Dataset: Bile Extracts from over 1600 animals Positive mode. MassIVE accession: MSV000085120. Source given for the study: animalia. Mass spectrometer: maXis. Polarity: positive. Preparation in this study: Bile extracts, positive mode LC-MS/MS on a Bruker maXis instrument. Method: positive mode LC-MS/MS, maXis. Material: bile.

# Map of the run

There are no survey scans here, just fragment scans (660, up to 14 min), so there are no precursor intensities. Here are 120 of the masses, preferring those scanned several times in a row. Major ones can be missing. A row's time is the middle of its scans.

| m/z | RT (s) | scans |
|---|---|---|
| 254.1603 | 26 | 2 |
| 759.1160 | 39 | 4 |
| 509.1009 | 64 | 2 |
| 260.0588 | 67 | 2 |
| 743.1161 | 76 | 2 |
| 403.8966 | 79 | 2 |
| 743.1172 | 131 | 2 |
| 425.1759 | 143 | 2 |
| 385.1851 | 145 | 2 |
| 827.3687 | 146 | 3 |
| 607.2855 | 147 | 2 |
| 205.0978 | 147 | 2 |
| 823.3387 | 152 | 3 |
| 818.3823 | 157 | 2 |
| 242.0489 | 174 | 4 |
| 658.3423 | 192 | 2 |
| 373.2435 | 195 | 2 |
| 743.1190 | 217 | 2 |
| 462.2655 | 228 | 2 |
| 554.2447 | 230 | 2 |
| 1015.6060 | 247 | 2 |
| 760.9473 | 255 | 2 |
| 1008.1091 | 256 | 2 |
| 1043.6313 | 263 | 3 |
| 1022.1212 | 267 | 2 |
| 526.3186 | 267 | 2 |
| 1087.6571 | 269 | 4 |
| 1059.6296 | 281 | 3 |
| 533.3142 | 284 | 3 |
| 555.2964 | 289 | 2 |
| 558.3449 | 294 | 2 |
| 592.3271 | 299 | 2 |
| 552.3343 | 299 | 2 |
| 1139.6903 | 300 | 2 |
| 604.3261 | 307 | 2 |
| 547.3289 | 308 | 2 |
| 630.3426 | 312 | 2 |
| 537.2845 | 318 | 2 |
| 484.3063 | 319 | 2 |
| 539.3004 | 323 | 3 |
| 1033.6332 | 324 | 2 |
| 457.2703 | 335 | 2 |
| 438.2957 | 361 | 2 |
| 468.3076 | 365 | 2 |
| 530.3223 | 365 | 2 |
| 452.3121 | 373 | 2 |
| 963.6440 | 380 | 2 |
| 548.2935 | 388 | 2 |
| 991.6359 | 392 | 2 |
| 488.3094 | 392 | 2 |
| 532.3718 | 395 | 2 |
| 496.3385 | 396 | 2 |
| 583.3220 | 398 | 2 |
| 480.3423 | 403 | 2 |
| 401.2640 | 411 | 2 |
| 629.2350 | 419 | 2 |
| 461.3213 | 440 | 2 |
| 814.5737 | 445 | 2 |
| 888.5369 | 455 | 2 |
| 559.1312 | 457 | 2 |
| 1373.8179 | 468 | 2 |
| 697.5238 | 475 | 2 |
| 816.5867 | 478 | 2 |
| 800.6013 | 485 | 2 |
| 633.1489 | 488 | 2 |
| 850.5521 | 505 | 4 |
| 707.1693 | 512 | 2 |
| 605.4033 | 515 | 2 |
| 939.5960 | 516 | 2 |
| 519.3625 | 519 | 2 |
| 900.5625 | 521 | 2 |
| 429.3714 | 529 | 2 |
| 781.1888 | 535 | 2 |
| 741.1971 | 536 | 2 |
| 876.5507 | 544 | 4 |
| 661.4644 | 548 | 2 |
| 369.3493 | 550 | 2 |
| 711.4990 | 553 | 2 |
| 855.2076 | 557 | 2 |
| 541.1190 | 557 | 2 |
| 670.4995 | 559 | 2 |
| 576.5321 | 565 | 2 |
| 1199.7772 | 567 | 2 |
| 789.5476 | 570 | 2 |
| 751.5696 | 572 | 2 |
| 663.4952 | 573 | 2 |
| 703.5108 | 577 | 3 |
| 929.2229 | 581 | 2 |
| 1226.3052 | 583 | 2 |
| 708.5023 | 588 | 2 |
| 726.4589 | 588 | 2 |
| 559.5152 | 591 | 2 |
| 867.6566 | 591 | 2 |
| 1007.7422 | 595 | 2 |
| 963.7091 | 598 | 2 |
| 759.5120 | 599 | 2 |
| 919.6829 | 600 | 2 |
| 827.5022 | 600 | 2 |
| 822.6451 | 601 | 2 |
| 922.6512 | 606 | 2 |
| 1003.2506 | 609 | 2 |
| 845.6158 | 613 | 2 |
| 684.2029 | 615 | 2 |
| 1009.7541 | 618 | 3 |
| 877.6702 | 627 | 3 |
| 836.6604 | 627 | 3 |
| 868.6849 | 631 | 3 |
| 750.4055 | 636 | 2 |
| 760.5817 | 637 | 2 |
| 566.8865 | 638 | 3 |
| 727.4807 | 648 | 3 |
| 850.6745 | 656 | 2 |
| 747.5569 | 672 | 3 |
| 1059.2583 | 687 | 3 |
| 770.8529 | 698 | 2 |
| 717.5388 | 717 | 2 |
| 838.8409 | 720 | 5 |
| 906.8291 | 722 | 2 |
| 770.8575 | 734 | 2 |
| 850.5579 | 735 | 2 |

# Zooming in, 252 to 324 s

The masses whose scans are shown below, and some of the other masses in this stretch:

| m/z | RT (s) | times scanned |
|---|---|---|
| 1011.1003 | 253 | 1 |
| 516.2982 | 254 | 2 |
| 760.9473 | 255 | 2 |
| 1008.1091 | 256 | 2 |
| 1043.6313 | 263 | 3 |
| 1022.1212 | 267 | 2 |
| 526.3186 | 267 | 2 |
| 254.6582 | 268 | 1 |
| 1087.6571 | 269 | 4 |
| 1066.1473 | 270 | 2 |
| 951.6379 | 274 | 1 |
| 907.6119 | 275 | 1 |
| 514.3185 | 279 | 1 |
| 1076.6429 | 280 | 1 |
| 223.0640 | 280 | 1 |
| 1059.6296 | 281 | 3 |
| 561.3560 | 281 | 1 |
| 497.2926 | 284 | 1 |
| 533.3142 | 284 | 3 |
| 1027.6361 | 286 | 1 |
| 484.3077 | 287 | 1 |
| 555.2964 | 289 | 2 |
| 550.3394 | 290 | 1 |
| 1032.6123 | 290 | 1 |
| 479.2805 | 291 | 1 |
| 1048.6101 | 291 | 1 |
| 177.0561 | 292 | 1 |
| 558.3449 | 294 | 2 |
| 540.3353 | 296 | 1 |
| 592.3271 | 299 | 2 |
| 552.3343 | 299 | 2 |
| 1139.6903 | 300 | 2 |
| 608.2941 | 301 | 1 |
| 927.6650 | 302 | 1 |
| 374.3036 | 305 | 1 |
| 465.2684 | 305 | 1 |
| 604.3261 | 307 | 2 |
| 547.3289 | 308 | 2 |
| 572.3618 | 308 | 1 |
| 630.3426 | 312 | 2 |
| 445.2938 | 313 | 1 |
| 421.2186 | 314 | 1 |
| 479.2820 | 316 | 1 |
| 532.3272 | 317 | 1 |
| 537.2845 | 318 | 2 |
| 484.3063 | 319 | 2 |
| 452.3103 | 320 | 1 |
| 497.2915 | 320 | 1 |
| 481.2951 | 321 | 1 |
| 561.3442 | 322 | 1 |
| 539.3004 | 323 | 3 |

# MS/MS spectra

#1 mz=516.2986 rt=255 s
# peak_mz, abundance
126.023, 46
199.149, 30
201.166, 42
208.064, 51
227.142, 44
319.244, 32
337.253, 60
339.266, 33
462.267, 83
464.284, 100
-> Composition C26H46NO7S+; not identified further. Confidence 0.98. Class: Steroids and steroid derivatives.
Peak assignments: 462.267 C26H40NO4S+ loss of 3 H2O; 339.266 C24H35O+; 227.142 C16H19O+; 208.064 C7H14NO4S+; 201.166 C12H25S+; 199.149 C15H19+

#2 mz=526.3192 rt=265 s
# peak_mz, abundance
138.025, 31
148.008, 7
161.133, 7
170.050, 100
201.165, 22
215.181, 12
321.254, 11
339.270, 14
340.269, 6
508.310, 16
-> Composition C28H48NO6S+; not identified further. Much of the strong signal is not assigned to this ion.

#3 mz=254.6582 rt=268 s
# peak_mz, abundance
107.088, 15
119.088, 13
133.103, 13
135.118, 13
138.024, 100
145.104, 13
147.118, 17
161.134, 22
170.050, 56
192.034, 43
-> Formula: undetermined. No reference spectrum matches.

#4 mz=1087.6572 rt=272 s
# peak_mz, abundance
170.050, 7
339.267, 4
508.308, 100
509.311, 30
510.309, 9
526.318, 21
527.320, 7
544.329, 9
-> Ion formula probably C56H99N2O14S2+. Another ion of the same compound would help confirm this. Confidence 0.51.

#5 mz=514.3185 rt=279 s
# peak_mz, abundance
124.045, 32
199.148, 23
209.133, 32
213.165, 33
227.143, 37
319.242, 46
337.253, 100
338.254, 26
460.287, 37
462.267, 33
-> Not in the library, but it fragments like Cys-CA (CC(CCC(=O)NC(CS)C(=O)O)C1CCC2C3C(O)CC4CC(O)CCC4(C)C3CC(O)C12C) offset by +2.0157 = +H2. Ion C27H48NO6S+, neutral C27H47NO6S. Likely change: two more hydrogens (a reduced form). The link is tentative.
Peak assignments: 460.287 C27H42NO3S+ loss of 3 H2O; 337.253 C24H33O+; 319.242 C24H31+; 227.143 C16H19O+; 213.165 C16H21+; 209.133 C16H17+; 199.148 C15H19+

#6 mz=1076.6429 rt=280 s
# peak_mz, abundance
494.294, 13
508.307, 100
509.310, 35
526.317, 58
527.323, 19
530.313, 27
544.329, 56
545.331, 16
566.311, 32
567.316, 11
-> Ion formula probably C54H98N3O14S2+. Another ion of the same compound would help confirm this. Much of the strong signal is not assigned to this ion.

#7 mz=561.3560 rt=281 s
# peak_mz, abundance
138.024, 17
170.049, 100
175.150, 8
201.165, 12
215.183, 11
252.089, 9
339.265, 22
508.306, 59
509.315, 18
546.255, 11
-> Ion formula probably C28H53N2O7S+. Confidence 0.52. Class: Steroids and steroid derivatives.
Peak assignments: 508.306 C28H46NO5S+ loss of 2 H2O + NH3; 339.265 C19H35N2O3+; 252.089 C9H18NO5S+; 215.183 C13H27S+; 201.165 C15H21+; 175.150 C10H23S+; 170.049 C4H12NO4S+

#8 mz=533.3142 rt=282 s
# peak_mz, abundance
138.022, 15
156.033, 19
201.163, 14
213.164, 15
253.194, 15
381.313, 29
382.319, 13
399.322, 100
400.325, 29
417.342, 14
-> Composition C27H49O8S+; not identified further. Much of the strong signal is not assigned to this ion.

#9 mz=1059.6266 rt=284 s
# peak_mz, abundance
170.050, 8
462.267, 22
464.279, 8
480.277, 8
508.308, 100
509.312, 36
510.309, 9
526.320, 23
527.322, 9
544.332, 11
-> Ion formula probably C54H95N2O14S2+. A better scan would help confirm this. Confidence 0.68.
Candidates for C27H47NO7S [2M+H]+, with the chance of each: CC(CCC(=O)NC(CO)CS(=O)(=O)O)C1CCC2C3CCC4CC(O)CCC4(C)C3CC(O)C12C, p=7%; CC(CCC(=O)NC(CO)CS(=O)(=O)O)C1CCC2C3C(O)CC4CC(O)CCC4(C)C3CCC12C (in silico), p=6%; CC(CCC(=O)N(C)CCS(=O)(=O)O)C1CCC2C3C(O)C(O)C4CC(O)CCC4(C)C3CCC12C, p=4%; other, p=83%

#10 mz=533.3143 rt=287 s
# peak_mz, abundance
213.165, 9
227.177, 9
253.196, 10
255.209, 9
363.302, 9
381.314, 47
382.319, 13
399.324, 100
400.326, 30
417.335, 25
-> Composition C27H49O8S+; not identified further. Much of the strong signal is not assigned to this ion.

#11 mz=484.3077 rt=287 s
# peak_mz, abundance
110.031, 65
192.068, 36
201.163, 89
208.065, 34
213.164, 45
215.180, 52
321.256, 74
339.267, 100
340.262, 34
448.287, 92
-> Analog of Taurochenodeoxycholic acid (CC(CCC(O)=NCCS(=O)(=O)O)C1CCC2C3C(O)CC4CC(O)CCC4(C)C3CCC12C); mass difference -15.9949, -O. So [M+H]+ of C26H45NO5S. Most simply one oxygen fewer (a deoxy form), position undetermined. The formula is firmer than the structure.
Peak assignments: 448.287 C26H42NO3S+ loss of 2 H2O; 339.267 C24H35O+; 321.256 C24H33+; 215.180 C16H23+; 213.164 C16H21+; 208.065 C7H14NO4S+; 201.163 C15H21+; 192.068 C7H14NO3S+

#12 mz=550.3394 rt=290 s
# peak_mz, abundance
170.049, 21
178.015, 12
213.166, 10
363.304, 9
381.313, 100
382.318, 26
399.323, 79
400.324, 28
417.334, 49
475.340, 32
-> Composition C27H52NO8S+; not identified further.

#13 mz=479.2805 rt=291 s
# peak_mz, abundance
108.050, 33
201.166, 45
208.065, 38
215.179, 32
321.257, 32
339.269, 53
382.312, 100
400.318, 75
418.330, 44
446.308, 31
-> Ion formula probably C27H43O5S+. A better scan would help confirm this.

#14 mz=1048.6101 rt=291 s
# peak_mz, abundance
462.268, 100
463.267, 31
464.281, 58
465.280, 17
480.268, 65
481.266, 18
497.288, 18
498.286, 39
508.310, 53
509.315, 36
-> [2M+NH4]+ of C26H45NO7S; a weak lead is Taurocholic acid, CC(CCC(=O)NCCS(=O)(=O)O)C1CCC2C3C(O)CC4CC(O)CCC4(C)C3CC(O)C12C or something close to it. Another ion of the same compound would help confirm this. Confidence 0.65.

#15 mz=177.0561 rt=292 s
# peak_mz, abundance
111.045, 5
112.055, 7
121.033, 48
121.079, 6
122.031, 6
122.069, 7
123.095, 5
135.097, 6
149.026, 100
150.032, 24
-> Ion formula probably C7H13O3S+. Possibly formed in the source. Confidence 0.57.
Peak assignments: 149.026 C5H9O3S+ loss of C2H4; 111.045 C6H7O2+

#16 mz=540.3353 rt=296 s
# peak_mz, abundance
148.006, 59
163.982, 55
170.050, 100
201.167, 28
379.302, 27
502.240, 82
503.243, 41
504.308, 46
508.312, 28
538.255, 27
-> Ion formula probably C29H50NO6S+.

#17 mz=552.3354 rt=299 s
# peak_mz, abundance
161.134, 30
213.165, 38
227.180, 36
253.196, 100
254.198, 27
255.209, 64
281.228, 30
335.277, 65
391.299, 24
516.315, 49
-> Composition C30H50NO6S+; not identified further. Confidence 0.92. Class: Steroids and steroid derivatives. A better scan would help confirm this.
Peak assignments: 516.315 C30H46NO4S+ loss of 2 H2O; 281.228 C18H33S+; 255.209 C19H27+; 253.196 C19H25+; 227.180 C17H23+; 213.165 C16H21+; 161.134 C12H17+

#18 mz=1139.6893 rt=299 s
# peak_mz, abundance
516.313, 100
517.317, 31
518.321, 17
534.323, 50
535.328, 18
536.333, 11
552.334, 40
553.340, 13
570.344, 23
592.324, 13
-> Ion formula probably C60H103N2O14S2+. Another ion of the same compound would help confirm this. Much of the strong signal is not assigned to this ion.

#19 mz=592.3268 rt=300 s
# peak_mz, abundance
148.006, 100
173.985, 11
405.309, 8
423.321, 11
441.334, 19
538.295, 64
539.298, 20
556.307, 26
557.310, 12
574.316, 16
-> Ion formula probably C30H51NNaO7S+. Confidence 0.88. Class: Steroids and steroid derivatives.
Peak assignments: 574.316 C30H49NNaO6S+ loss of H2O; 423.321 C27H44NaO2+ loss of C3H7NO5S; 173.985 C5H4NO4S+; 148.006 C4H6NO3S+

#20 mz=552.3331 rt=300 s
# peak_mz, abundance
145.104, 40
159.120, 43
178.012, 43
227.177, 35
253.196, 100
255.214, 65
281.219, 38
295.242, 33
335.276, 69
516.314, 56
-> Composition C30H50NO6S+; not identified further. Confidence 0.96. Class: Steroids and steroid derivatives.
Peak assignments: 516.314 C30H46NO4S+ loss of 2 H2O; 295.242 C22H31+; 255.214 C16H31S+; 253.196 C19H25+; 159.120 C9H19S+; 145.104 C8H17S+

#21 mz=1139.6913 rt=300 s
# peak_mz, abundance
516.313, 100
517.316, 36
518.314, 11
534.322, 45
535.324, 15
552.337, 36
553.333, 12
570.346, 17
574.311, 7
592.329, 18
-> Ion formula probably C60H103N2O14S2+. Another ion of the same compound would help confirm this. Confidence 0.50.

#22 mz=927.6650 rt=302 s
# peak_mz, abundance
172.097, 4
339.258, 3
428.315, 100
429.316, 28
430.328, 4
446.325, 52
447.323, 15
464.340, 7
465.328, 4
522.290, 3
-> Composition C54H91N2O10+; not identified further. Confidence 0.99. Class: Steroids and steroid derivatives.
Peak assignments: 446.325 C27H44NO4+; 428.315 C27H42NO3+

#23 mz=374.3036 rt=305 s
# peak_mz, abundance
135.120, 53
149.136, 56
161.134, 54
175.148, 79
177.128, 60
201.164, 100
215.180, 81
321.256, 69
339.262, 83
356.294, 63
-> Ion formula probably C24H40NO2+.

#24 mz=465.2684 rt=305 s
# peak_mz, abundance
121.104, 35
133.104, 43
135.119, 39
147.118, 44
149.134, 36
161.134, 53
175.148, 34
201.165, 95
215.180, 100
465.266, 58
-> Ion C26H41O5S+, likely [M+H-2H2O]+ of C26H44O7S; structure open. Confidence 0.84. Class: Steroids and steroid derivatives.
Peak assignments: 465.266 precursor; 215.180 C16H23+; 201.165 C12H25S+; 175.148 C13H19+; 133.104 C7H17S+
Candidates for C26H44O7S [M+H-2H2O]+, with the chance of each: CC(CCC(=O)OCCS(=O)(=O)O)C1CCC2C3C(O)CC4CC(O)CCC4(C)C3CCC12C (in silico), p=14%; CCOC(=O)CCC(C)C1CCC2C3C(O)CC4CC(OS(=O)(=O)O)CCC4(C)C3CCC12C (in silico), p=5%; CCC1C(O)C2C3CCC(C(C)CCC(=O)OS(=O)(=O)O)C3(C)CCC2C2(C)CCC(O)CC12, p=3%; other, p=78%

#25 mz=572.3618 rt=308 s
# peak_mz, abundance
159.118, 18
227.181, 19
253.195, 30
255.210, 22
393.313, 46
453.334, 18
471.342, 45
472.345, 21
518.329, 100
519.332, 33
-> Ion C30H54NO7S+, likely [M+H]+ of C30H53NO7S; structure open. Confidence 0.84. Class: Steroids and steroid derivatives.
Peak assignments: 518.329 C30H48NO4S+ loss of 3 H2O; 471.342 C30H47O4+; 393.313 C28H41O+; 255.210 C19H27+; 253.195 C19H25+
Candidates for C30H53NO7S [M+H]+, with the chance of each: CC(CCC(C)C1CCC2C3C(O)CC4CC(O)CCC4(C)C3CC(O)C12C)C(C)C(=O)NCCS(=O)(=O)O (in silico), p=11%; CC(C)C(CCC(C)C1CCC2C3C(O)CC4CC(O)CCC4(C)C3CC(O)C12C)C(=O)NCCS(=O)(=O)O (in silico), p=3%; other, p=86%

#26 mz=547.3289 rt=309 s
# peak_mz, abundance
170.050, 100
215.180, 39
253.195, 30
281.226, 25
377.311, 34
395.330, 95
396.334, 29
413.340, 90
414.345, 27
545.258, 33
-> Composition C28H51O8S+; not identified further.

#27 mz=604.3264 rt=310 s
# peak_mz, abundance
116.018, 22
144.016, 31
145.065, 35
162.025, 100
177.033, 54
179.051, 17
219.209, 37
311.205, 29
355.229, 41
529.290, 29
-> Formula: undetermined. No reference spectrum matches.

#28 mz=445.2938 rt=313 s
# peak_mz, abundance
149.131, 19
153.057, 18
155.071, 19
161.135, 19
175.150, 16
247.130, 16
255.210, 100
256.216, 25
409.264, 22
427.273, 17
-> Ion formula probably C27H41O5+. A better scan would help confirm this.

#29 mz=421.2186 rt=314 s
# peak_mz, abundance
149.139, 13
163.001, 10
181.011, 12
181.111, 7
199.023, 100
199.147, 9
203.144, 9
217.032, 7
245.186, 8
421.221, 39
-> Ion C21H34NaO7+, likely [M+Na]+ of C21H34O7; structure open. Confidence 0.76.
Peak assignments: 421.221 precursor; 245.186 C15H26NaO+ loss of C6H8O6; 217.032 C6H10NaO7+; 203.144 C14H19O+; 199.147 C15H19+; 181.011 C6H6NaO5+; 163.001 C6H4NaO4+
Candidates for C21H34O7 [M+Na]+, with the chance of each: CC1=CC2C(C(C)C)CCC(C)(OC3OC(C(=O)O)C(O)C(O)C3O)C2CC1, p=10%; other, p=90%

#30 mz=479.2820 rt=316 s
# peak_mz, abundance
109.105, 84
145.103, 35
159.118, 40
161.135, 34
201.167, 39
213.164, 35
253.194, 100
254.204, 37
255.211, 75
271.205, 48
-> Ion formula probably C27H43O5S+. A better scan would help confirm this. Confidence 0.88.
Peak assignments: 271.205 C19H27O+; 255.211 C19H27+; 253.194 C19H25+; 213.164 C16H21+; 201.167 C12H25S+; 161.135 C9H21S+; 159.118 C12H15+; 145.103 C8H17S+

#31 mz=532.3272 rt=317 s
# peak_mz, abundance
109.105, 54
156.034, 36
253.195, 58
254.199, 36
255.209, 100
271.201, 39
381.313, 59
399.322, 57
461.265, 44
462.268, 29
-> Ion formula probably C27H50NO7S+. Another ion of the same compound would help confirm this. Confidence 0.70.
Peak assignments: 462.268 C26H40NO4S+; 255.209 C19H27+; 253.195 C19H25+

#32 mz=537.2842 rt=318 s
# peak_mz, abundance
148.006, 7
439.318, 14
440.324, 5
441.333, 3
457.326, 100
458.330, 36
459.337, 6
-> Ion C27H46NaO7S+, likely [M+Na]+ of C27H46O7S; structure open. Confidence 0.97. Class: Steroids and steroid derivatives.
Peak assignments: 457.326 C27H46NaO4+ loss of SO3; 439.318 C27H44NaO3+ loss of H2O4S

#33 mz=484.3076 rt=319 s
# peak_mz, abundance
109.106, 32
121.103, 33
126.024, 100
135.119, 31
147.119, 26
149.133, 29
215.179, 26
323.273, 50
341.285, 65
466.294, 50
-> Tentatively Taurolithocholic acid, CC(CCC(=O)NCCS(=O)(=O)O)C1CCC2C3CCC4CC(O)CCC4(C)C3CCC12C (C26H45NO5S, [M+H]+). Confidence 0.56. Class: Steroids and steroid derivatives.
Peak assignments: 323.273 C24H35+; 215.179 C16H23+; 149.133 C11H17+; 147.119 C8H19S+
Candidates for C26H45NO5S [M+H]+, with the chance of each: Taurolithocholic acid, CC(CCC(=O)NCCS(=O)(=O)O)C1CCC2C3CCC4CC(O)CCC4(C)C3CCC12C, p=56%; CC(CCC(=O)NCCS(=O)(=O)O)C1CCC2C3CCC4CC(O)CCC4(C)C3CC(C)C12, p=4%; other, p=40%

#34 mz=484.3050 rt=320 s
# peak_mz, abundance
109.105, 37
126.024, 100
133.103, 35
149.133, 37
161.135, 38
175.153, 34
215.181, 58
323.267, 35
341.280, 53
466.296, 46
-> Composition C26H46NO5S+; not identified further. A better scan would help confirm this.

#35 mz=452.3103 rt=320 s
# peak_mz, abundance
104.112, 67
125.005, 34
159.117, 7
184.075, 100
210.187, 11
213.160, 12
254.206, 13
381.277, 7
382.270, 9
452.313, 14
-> Ion formula probably C22H47NO6P+. A better scan would help confirm this. Much of the strong signal is not assigned to this ion.

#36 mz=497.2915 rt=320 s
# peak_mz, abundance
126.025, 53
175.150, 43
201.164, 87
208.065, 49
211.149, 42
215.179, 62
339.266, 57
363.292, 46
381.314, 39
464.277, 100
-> Composition C27H45O6S+; not identified further. Confidence 0.95. Class: Steroids and steroid derivatives.
Peak assignments: 339.266 C24H35O+; 215.179 C16H23+; 211.149 C16H19+; 201.164 C15H21+; 175.150 C10H23S+

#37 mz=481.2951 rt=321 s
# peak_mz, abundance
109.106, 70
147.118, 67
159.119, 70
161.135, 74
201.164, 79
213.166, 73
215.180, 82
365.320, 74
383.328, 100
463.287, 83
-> Composition C27H45O5S+; not identified further. Confidence 0.97. Class: Steroids and steroid derivatives.
Peak assignments: 463.287 C27H43O4S+ loss of H2O; 383.328 C27H43O+ loss of H2O4S; 215.180 C16H23+; 213.166 C13H25S+; 201.164 C15H21+; 161.135 C9H21S+; 159.119 C9H19S+

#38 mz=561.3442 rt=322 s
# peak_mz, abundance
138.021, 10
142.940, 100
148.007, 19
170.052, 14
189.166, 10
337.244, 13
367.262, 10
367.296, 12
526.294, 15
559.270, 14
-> Ion formula probably C29H53O8S+. A better scan would help confirm this.

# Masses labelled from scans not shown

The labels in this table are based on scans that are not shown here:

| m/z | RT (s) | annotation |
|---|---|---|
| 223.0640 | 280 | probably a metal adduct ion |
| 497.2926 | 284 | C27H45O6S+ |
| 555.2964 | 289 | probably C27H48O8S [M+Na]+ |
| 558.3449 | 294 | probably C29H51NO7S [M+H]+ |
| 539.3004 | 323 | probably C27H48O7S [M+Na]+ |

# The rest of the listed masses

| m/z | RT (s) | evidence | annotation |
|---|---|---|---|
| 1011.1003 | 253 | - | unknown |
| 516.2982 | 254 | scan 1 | C26H46NO7S+ |
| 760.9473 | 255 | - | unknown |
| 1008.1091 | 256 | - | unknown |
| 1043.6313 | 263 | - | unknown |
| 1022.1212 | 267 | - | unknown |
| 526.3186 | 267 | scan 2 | probably C28H48NO6S+ (the spectrum may be mixed) |
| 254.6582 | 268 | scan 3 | unknown |
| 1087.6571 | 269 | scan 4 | tentatively C56H99N2O14S2+ |
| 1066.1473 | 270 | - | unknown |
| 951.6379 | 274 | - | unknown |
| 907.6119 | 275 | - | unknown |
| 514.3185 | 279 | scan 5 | C27H48NO6S+ |
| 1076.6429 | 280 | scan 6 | tentatively C54H98N3O14S2+ (the spectrum may be mixed) |
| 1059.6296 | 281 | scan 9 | tentatively C54H95N2O14S2+ |
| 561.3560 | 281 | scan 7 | tentatively C28H53N2O7S+ |
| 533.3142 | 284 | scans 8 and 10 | probably C27H49O8S+ (the spectrum may be mixed) |
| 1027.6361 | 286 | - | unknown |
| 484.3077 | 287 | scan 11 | probably C26H45NO5S [M+H]+ |
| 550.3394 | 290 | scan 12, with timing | probably [M+NH4]+ of the molecule that gives 555.2964 (C27H48O8S) |
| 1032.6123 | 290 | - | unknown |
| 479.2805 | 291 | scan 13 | tentatively C27H43O5S+ |
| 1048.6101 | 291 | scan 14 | tentatively Taurocholic acid or an isomer, C26H45NO7S [2M+NH4]+ |
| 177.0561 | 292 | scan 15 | tentatively C7H13O3S+ |
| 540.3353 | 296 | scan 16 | tentatively C29H50NO6S+ |
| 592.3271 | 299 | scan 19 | tentatively C30H51NNaO7S+ |
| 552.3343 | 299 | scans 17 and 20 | probably C30H50NO6S+ |
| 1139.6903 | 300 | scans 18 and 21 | tentatively C60H103N2O14S2+ (the spectrum may be mixed) |
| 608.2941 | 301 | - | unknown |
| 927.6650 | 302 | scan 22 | C54H91N2O10+ |
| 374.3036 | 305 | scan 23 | tentatively C24H40NO2+ |
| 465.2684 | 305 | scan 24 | probably C26H44O7S [M+H-2H2O]+ |
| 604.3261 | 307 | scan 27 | unknown |
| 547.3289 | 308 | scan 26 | probably C28H51O8S+ |
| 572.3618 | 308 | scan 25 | probably C30H53NO7S [M+H]+ |
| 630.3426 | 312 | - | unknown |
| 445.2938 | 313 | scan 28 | tentatively C27H41O5+ |
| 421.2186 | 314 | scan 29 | probably C21H34O7 [M+Na]+ |
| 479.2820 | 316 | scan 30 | tentatively C27H43O5S+ |
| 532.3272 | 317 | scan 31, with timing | probably [M+NH4]+ of the molecule that gives 537.2845 (C27H46O7S) |
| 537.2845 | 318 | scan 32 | probably C27H46O7S [M+Na]+ |
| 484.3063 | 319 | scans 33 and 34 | tentatively Taurolithocholic acid, C26H45NO5S [M+H]+ |
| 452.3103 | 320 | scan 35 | tentatively C22H47NO6P+ (the spectrum may be mixed) |
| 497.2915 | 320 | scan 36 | C27H45O6S+ |
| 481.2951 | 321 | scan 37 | C27H45O5S+ |
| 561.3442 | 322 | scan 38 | tentatively C29H53O8S+ |

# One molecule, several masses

- At 289 s, 2 masses probably come from one molecule, C27H48O8S: 555.2964 [M+Na]+ and 550.3394 [M+NH4]+.
- At 318 s, 2 masses probably come from one molecule, C27H46O7S: 537.2845 [M+Na]+ and 532.3272 [M+NH4]+.